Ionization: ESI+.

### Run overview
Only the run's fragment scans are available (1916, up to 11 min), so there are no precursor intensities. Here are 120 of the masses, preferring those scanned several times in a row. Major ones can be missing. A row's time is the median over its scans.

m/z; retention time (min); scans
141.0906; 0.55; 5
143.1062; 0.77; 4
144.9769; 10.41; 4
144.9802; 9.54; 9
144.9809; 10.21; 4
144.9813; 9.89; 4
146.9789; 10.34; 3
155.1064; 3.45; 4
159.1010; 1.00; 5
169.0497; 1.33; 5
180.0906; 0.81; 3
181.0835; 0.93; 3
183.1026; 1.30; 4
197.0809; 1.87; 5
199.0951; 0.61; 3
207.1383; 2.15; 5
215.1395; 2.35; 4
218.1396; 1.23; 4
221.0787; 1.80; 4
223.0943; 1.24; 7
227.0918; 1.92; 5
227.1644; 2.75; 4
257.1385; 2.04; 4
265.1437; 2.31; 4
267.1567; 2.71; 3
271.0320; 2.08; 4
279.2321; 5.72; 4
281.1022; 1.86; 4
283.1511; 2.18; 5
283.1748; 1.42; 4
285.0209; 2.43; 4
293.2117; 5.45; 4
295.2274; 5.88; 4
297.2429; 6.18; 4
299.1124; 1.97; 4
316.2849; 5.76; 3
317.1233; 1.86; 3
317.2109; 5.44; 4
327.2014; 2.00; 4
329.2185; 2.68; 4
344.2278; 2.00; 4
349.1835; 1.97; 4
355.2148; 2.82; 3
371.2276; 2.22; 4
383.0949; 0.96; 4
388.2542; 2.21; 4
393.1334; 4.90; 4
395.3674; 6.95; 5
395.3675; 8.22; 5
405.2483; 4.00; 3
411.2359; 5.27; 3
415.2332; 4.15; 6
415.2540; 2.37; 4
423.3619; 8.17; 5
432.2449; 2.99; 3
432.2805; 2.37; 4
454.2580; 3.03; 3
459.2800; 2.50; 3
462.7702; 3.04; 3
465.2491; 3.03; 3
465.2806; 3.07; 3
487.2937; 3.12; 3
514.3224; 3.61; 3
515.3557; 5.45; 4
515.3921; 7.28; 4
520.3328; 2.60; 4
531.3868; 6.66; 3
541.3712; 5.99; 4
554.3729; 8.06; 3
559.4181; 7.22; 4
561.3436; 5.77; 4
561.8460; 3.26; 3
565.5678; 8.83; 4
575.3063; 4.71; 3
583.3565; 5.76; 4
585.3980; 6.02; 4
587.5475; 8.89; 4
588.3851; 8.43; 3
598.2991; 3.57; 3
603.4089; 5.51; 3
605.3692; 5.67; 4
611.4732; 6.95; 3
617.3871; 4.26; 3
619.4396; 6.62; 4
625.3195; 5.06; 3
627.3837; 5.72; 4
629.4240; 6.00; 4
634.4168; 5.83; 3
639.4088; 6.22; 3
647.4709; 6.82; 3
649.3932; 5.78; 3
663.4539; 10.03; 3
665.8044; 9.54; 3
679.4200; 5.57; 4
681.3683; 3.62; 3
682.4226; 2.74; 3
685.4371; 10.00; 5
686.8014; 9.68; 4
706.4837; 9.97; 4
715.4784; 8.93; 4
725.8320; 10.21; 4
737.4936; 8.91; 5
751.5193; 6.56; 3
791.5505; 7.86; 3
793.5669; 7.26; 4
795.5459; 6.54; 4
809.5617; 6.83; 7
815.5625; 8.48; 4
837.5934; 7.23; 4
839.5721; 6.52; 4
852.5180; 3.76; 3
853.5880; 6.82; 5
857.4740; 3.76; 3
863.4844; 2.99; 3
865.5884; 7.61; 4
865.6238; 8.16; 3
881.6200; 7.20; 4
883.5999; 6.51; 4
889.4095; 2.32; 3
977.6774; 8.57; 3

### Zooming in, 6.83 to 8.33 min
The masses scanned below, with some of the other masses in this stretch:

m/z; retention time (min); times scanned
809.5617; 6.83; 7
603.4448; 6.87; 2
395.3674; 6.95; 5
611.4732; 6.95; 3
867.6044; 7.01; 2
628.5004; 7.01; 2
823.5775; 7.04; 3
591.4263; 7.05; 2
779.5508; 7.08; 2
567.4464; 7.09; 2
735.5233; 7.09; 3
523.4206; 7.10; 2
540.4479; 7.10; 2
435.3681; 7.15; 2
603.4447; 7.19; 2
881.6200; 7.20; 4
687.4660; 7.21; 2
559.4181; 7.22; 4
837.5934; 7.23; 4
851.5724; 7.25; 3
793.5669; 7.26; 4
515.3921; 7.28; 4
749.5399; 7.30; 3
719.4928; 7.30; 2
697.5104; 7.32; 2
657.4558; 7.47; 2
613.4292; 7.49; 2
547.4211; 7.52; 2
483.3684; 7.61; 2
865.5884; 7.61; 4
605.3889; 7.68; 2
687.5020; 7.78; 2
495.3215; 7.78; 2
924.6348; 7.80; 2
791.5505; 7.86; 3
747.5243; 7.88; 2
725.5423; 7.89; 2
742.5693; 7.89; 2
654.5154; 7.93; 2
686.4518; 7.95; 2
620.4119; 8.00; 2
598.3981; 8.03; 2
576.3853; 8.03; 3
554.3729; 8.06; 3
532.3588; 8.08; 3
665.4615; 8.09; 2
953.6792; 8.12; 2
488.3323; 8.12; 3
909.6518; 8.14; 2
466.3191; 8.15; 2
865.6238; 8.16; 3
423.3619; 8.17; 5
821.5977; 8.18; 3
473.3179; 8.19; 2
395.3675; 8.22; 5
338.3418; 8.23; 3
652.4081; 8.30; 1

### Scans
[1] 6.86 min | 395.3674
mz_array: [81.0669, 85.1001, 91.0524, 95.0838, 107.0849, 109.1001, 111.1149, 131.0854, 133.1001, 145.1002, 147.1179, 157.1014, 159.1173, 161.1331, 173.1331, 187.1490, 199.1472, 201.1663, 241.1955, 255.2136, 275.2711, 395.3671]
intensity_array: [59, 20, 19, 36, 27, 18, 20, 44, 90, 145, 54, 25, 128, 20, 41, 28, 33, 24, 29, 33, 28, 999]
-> Composition C29H47+; not identified further. This scan alone may not settle the call.
Peak formulas, by exact mass:
- 85.1001 C6H13+
- 107.0849 C8H11+
- 109.1001 C8H13+
- 131.0854 C10H11+
- 133.1001 C10H13+
- 145.1002 C11H13+
- 157.1014 C12H13+
- 159.1173 C12H15+
- 161.1331 C12H17+
- 173.1331 C13H17+
- 199.1472 C15H19+
- 241.1955 C18H25+
- 395.3671 precursor

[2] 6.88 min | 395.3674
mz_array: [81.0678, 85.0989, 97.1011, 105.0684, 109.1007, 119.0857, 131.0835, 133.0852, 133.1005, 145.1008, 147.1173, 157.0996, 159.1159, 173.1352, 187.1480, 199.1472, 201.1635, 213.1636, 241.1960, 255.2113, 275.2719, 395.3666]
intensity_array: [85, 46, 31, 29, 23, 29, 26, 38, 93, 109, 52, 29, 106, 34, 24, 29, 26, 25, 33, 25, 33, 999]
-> Tentative composition C29H47+. Likely class: Steroids and steroid derivatives.
Possible structures (probability):
- Ikshusterol, CCC(CCC(C)C1CCC2C3C(O)C=C4CC(O)CCC4(C)C3CCC12C)C(C)C as [M+H-2H2O]+: 19%
- Stigmast-4-ene-3,6-diol, CCC(CCC(C)C1CCC2C3CC(O)C4=CC(O)CCC4(C)C3CCC12C)C(C)C as [M+H-2H2O]+: 4%
- CCC(CCC(C)C1CCC2C3C=CC4=CC=CCC4(C)C3CCC12C)C(C)C as [M+H]+: 4%
- none of these: 73%
Peak formulas, by exact mass:
- 97.1011 C7H13+
- 109.1007 C8H13+
- 119.0857 C9H11+
- 133.1005 C10H13+
- 145.1008 C11H13+
- 147.1173 C11H15+
- 159.1159 C12H15+
- 187.1480 C14H19+
- 199.1472 C15H19+
- 201.1635 C15H21+
- 213.1636 C16H21+
- 255.2113 C19H27+
- 275.2719 C20H35+
- 395.3666 precursor

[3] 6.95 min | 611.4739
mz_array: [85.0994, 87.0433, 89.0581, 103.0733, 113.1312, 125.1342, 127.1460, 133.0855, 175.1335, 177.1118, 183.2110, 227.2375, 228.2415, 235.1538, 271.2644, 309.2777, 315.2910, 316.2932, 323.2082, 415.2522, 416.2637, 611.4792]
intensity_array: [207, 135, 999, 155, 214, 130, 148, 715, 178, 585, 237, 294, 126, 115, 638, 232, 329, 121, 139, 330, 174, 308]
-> Tentative composition C32H67O10+. This scan alone may not settle the call.

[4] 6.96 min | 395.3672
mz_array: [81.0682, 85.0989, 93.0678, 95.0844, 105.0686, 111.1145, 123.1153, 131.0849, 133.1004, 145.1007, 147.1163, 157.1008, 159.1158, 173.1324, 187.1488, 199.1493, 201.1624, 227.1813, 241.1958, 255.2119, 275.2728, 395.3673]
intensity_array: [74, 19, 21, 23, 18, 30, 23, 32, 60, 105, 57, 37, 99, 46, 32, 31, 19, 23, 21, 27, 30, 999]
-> Tentative composition C29H47+. Likely class: Steroids and steroid derivatives.
Possible structures (probability):
- Ikshusterol, CCC(CCC(C)C1CCC2C3C(O)C=C4CC(O)CCC4(C)C3CCC12C)C(C)C as [M+H-2H2O]+: 19%
- Stigmast-4-ene-3,6-diol, CCC(CCC(C)C1CCC2C3CC(O)C4=CC(O)CCC4(C)C3CCC12C)C(C)C as [M+H-2H2O]+: 4%
- CCC(CCC(C)C1CCC2C3C=CC4=CC=CCC4(C)C3CCC12C)C(C)C as [M+H]+: 4%
- none of these: 73%
Peak formulas, by exact mass:
- 95.0844 C7H11+
- 131.0849 C10H11+
- 133.1004 C10H13+
- 145.1007 C11H13+
- 147.1163 C11H15+
- 157.1008 C12H13+
- 159.1158 C12H15+
- 173.1324 C13H17+
- 275.2728 C20H35+
- 395.3673 precursor

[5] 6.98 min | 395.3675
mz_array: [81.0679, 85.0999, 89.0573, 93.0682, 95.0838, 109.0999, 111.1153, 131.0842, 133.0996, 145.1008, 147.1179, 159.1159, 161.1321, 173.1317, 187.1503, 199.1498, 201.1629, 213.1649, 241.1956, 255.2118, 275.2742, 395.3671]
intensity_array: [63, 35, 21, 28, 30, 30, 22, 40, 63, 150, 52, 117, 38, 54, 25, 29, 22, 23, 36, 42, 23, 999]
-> Composition C29H47+; not identified further. This scan alone may not settle the call.

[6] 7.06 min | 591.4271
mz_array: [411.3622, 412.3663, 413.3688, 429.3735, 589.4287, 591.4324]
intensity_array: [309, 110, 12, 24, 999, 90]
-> Ion C35H59O7+, likely [M+H]+ of C35H58O7; structure open. Much of the strong signal is not assigned to this ion.

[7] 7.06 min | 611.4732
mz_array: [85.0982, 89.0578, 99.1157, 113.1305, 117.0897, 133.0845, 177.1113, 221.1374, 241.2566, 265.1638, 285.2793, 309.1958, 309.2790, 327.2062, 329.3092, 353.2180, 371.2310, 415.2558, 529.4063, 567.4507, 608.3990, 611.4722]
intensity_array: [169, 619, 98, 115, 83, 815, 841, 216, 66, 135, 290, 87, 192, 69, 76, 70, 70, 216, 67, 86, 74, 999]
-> Tentative composition C32H67O10+. This scan alone may not settle the call.

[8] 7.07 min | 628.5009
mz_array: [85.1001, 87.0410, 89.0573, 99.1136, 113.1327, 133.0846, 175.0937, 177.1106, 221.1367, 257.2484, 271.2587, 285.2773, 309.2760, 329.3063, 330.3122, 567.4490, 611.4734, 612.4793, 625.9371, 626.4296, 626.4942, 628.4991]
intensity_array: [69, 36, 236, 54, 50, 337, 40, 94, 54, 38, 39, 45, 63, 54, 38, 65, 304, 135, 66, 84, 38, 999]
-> Composition C32H70NO10+; not identified further. This scan alone may not settle the call.

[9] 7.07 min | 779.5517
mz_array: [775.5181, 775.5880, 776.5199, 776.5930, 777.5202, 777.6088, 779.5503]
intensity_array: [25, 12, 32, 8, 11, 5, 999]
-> Tentative composition C39H80NaO13+. This ion alone may not settle the call.

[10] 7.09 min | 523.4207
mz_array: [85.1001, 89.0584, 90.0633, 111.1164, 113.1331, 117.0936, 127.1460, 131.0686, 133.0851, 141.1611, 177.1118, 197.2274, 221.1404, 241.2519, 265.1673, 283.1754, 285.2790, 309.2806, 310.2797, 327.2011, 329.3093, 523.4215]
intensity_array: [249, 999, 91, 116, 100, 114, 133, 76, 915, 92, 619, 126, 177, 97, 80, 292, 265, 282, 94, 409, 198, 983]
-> Ion C28H59O8+, likely [M+H]+ of C28H58O8; structure open. This scan alone may not settle the call.
Possible structures for C28H58O8 [M+H]+ (probability):
- CCCCCCCCCCCCCCOCCOCCOCCOCCOCCOCCOCCO: 31%
- none of these: 69%
Peak formulas, by exact mass:
- 85.1001 C6H13+
- 111.1164 C8H15+
- 113.1331 C8H17+
- 241.2519 C16H33O+
- 283.1754 C12H27O7+
- 285.2790 C18H37O2+
- 327.2011 C14H31O8+
- 523.4215 precursor

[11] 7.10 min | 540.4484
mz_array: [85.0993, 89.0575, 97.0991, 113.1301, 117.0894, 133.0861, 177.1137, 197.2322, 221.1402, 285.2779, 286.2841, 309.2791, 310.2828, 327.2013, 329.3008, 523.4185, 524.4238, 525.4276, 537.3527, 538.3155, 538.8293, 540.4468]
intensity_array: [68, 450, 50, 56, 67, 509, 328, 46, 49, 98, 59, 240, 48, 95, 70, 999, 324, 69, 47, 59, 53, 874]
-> Appears at about the same time as scan 10, and together they fit one molecule, C28H58O8, as [M+H]+ there and [M+NH4]+ here. The ion is then C28H62NO8+.
Peak formulas, by exact mass:
- 285.2779 C18H37O2+
- 327.2013 C14H31O8+
- 523.4185 C28H59O8+ loss of NH3
- 540.4468 precursor

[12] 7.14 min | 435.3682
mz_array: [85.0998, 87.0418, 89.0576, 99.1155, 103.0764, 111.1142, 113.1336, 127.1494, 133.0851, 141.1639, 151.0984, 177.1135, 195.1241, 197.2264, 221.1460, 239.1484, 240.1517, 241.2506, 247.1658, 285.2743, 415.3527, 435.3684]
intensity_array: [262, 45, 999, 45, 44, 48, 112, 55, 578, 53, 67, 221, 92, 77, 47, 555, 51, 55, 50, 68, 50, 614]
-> Composition C24H51O6+; not identified further. This scan alone may not settle the call.

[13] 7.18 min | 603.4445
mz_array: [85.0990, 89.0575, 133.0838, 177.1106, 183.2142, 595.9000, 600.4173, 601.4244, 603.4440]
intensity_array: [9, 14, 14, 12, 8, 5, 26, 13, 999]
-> Tentative composition C31H64NaO9+. This ion alone may not settle the call.

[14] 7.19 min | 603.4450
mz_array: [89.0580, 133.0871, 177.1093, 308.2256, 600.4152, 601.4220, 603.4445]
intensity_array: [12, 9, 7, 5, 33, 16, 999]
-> Tentative composition C31H64NaO9+. This ion alone may not settle the call.

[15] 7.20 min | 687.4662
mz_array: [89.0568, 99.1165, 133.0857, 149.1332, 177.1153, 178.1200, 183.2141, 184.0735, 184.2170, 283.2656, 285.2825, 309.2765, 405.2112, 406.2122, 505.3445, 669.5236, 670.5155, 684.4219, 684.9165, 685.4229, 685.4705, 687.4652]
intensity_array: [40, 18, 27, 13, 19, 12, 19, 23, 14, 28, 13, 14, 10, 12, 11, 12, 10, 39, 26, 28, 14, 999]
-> Fragments with one fitting formula: 133.0857 C6H13O3+, 99.1165 C7H15+. Possible markers: 133.0857 (polyethylene glycol unit).

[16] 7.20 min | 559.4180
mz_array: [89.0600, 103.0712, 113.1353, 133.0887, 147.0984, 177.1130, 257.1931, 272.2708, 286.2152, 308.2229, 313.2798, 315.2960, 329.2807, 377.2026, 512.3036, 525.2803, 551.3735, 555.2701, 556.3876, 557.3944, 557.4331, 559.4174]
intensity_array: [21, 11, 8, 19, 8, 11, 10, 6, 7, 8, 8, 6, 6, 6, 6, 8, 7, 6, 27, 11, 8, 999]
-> Tentative composition C29H60NaO8+. This scan alone may not settle the call.

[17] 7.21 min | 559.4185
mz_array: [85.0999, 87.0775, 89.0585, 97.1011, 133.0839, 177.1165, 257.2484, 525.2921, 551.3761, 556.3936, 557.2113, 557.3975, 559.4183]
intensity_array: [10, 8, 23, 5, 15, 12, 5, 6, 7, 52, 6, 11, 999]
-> Tentative composition C29H60NaO8+. This scan alone may not settle the call.

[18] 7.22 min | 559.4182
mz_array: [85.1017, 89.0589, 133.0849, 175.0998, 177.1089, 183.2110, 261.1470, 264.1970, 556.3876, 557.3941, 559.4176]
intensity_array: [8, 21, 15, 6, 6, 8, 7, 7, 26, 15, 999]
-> Tentative composition C29H60NaO8+. This scan alone may not settle the call.

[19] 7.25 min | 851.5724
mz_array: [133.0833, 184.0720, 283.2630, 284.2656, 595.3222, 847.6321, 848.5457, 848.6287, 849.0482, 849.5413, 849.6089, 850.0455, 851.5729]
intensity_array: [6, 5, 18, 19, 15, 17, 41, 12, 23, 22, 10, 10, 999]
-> Tentative composition C42H84NaO15+. This ion alone may not settle the call.

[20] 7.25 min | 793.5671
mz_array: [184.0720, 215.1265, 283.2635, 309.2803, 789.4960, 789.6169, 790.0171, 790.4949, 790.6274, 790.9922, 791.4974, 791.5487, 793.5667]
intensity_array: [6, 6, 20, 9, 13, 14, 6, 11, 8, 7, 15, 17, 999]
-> Tentative composition C44H83NaO8P+. This ion alone may not settle the call.

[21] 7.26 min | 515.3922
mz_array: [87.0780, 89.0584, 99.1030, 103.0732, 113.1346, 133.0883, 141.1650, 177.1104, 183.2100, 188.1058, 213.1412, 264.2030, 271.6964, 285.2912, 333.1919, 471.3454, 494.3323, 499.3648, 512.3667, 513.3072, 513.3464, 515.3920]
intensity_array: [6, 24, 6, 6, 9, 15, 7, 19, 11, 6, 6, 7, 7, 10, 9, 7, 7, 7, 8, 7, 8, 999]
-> Tentative composition C27H56NaO7+. This scan alone may not settle the call.

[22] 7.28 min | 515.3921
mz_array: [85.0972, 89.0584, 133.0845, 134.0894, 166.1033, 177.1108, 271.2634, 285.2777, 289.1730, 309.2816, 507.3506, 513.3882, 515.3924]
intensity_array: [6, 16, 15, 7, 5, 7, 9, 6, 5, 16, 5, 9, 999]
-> Tentative composition C27H56NaO7+. This scan alone may not settle the call.

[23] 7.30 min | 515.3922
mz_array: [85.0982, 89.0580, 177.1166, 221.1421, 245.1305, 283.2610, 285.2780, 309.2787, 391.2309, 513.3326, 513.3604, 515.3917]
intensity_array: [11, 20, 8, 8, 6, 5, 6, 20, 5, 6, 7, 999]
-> Tentative composition C27H56NaO7+. This scan alone may not settle the call.

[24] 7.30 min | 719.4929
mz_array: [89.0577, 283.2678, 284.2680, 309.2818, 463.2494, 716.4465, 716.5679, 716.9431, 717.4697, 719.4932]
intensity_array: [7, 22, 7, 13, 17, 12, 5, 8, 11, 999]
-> Tentative composition C36H72NaO12+. This scan alone may not settle the call.

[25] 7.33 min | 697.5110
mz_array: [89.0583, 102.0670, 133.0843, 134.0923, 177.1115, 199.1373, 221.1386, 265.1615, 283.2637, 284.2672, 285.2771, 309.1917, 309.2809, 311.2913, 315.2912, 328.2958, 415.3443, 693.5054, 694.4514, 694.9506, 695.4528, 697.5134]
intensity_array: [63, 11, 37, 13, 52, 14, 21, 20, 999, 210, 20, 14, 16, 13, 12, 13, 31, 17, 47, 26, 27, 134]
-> Tentative composition C36H73O12+. This ion alone may not settle the call.
Peak formulas, by exact mass:
- 177.1115 C8H17O4+
- 283.2637 C18H35O2+
- 697.5134 precursor

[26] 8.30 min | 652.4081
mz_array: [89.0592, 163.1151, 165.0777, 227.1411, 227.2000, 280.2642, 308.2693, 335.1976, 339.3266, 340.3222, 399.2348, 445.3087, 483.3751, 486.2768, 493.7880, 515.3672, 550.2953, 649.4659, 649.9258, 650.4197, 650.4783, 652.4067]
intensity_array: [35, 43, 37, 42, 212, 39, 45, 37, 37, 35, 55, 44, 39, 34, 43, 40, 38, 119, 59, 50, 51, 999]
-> Fragments with one fitting formula: 89.0592 C4H9O2+. Possible markers: 89.0592 (polyethylene glycol unit).

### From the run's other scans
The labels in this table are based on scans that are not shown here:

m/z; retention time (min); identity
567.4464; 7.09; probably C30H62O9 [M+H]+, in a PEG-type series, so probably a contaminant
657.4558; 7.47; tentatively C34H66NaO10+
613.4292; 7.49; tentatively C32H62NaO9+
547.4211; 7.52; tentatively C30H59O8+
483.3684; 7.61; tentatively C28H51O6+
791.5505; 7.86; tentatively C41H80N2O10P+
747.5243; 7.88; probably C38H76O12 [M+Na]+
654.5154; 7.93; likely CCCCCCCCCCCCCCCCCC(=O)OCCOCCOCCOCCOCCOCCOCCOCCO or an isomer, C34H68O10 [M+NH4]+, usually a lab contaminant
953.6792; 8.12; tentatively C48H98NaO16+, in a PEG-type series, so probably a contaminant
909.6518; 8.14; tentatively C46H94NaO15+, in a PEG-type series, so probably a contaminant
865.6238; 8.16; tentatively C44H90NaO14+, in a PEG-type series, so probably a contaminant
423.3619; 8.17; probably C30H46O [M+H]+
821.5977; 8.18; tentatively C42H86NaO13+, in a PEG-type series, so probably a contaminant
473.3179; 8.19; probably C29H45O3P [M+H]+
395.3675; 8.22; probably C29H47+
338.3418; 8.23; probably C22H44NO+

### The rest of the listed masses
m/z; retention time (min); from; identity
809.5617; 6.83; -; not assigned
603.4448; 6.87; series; likely an ethoxylated polymer, one of a series 44.026 Da apart in neutral mass
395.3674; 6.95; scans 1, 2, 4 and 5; probably C29H47+
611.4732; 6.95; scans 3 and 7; tentatively C32H67O10+, in a PEG-type series, so probably a contaminant
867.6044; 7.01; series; likely an ethoxylated polymer, one of a series 44.026 Da apart in neutral mass
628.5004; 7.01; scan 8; probably C32H70NO10+
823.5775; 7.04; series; likely an ethoxylated polymer, one of a series 44.026 Da apart in neutral mass
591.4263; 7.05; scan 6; probably C35H58O7 [M+H]+ (the spectrum may be mixed)
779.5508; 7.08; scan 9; tentatively C39H80NaO13+, in a PEG-type series, so probably a contaminant
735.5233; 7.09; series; likely an ethoxylated polymer, one of a series 44.026 Da apart in neutral mass
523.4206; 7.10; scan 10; probably C28H58O8 [M+H]+, in a PEG-type series, so probably a contaminant
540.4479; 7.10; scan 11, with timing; probably [M+NH4]+ of the molecule that gives 523.4206 (C28H58O8), in a PEG-type series, so probably a contaminant
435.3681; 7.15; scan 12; probably C24H51O6+, in a PEG-type series, so probably a contaminant
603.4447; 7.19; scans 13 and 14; tentatively C31H64NaO9+, in a PEG-type series, so probably a contaminant
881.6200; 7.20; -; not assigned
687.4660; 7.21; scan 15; not assigned
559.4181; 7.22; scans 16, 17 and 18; tentatively C29H60NaO8+, in a PEG-type series, so probably a contaminant
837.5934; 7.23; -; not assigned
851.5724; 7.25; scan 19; tentatively C42H84NaO15+
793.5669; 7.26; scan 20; tentatively C44H83NaO8P+
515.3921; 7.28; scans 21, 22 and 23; tentatively C27H56NaO7+, in a PEG-type series, so probably a contaminant
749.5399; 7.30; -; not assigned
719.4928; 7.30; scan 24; tentatively C36H72NaO12+
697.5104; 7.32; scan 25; tentatively C36H73O12+
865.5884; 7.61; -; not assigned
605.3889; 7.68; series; likely an ethoxylated polymer, one of a series 44.026 Da apart in neutral mass
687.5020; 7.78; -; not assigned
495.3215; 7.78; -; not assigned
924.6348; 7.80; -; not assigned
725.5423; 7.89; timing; probably [M+H]+ of the molecule that gives 747.5243 (C38H76O12)
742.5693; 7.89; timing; probably [M+NH4]+ of the molecule that gives 747.5243 (C38H76O12)
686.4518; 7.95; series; likely an ethoxylated polymer, one of a series 44.026 Da apart in neutral mass
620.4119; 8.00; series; likely an ethoxylated polymer, one of a series 44.026 Da apart in neutral mass
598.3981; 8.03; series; likely an ethoxylated polymer, one of a series 44.026 Da apart in neutral mass
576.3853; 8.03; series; likely an ethoxylated polymer, one of a series 44.026 Da apart in neutral mass
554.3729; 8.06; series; likely an ethoxylated polymer, one of a series 44.026 Da apart in neutral mass
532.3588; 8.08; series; likely an ethoxylated polymer, one of a series 44.026 Da apart in neutral mass
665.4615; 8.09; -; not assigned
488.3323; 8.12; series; likely an ethoxylated polymer, one of a series 44.026 Da apart in neutral mass
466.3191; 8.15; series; likely an ethoxylated polymer, one of a series 44.026 Da apart in neutral mass
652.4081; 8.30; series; likely an ethoxylated polymer, one of a series 44.026 Da apart in neutral mass

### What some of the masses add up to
- At 7.10 min, 2 masses probably come from one molecule, C28H58O8, in a PEG-type series, so probably a contaminant: 523.4206 [M+H]+ and 540.4479 [M+NH4]+.
- At 7.88 min, 3 masses probably come from one molecule, C38H76O12: 747.5243 [M+Na]+, 725.5423 [M+H]+ and 742.5693 [M+NH4]+.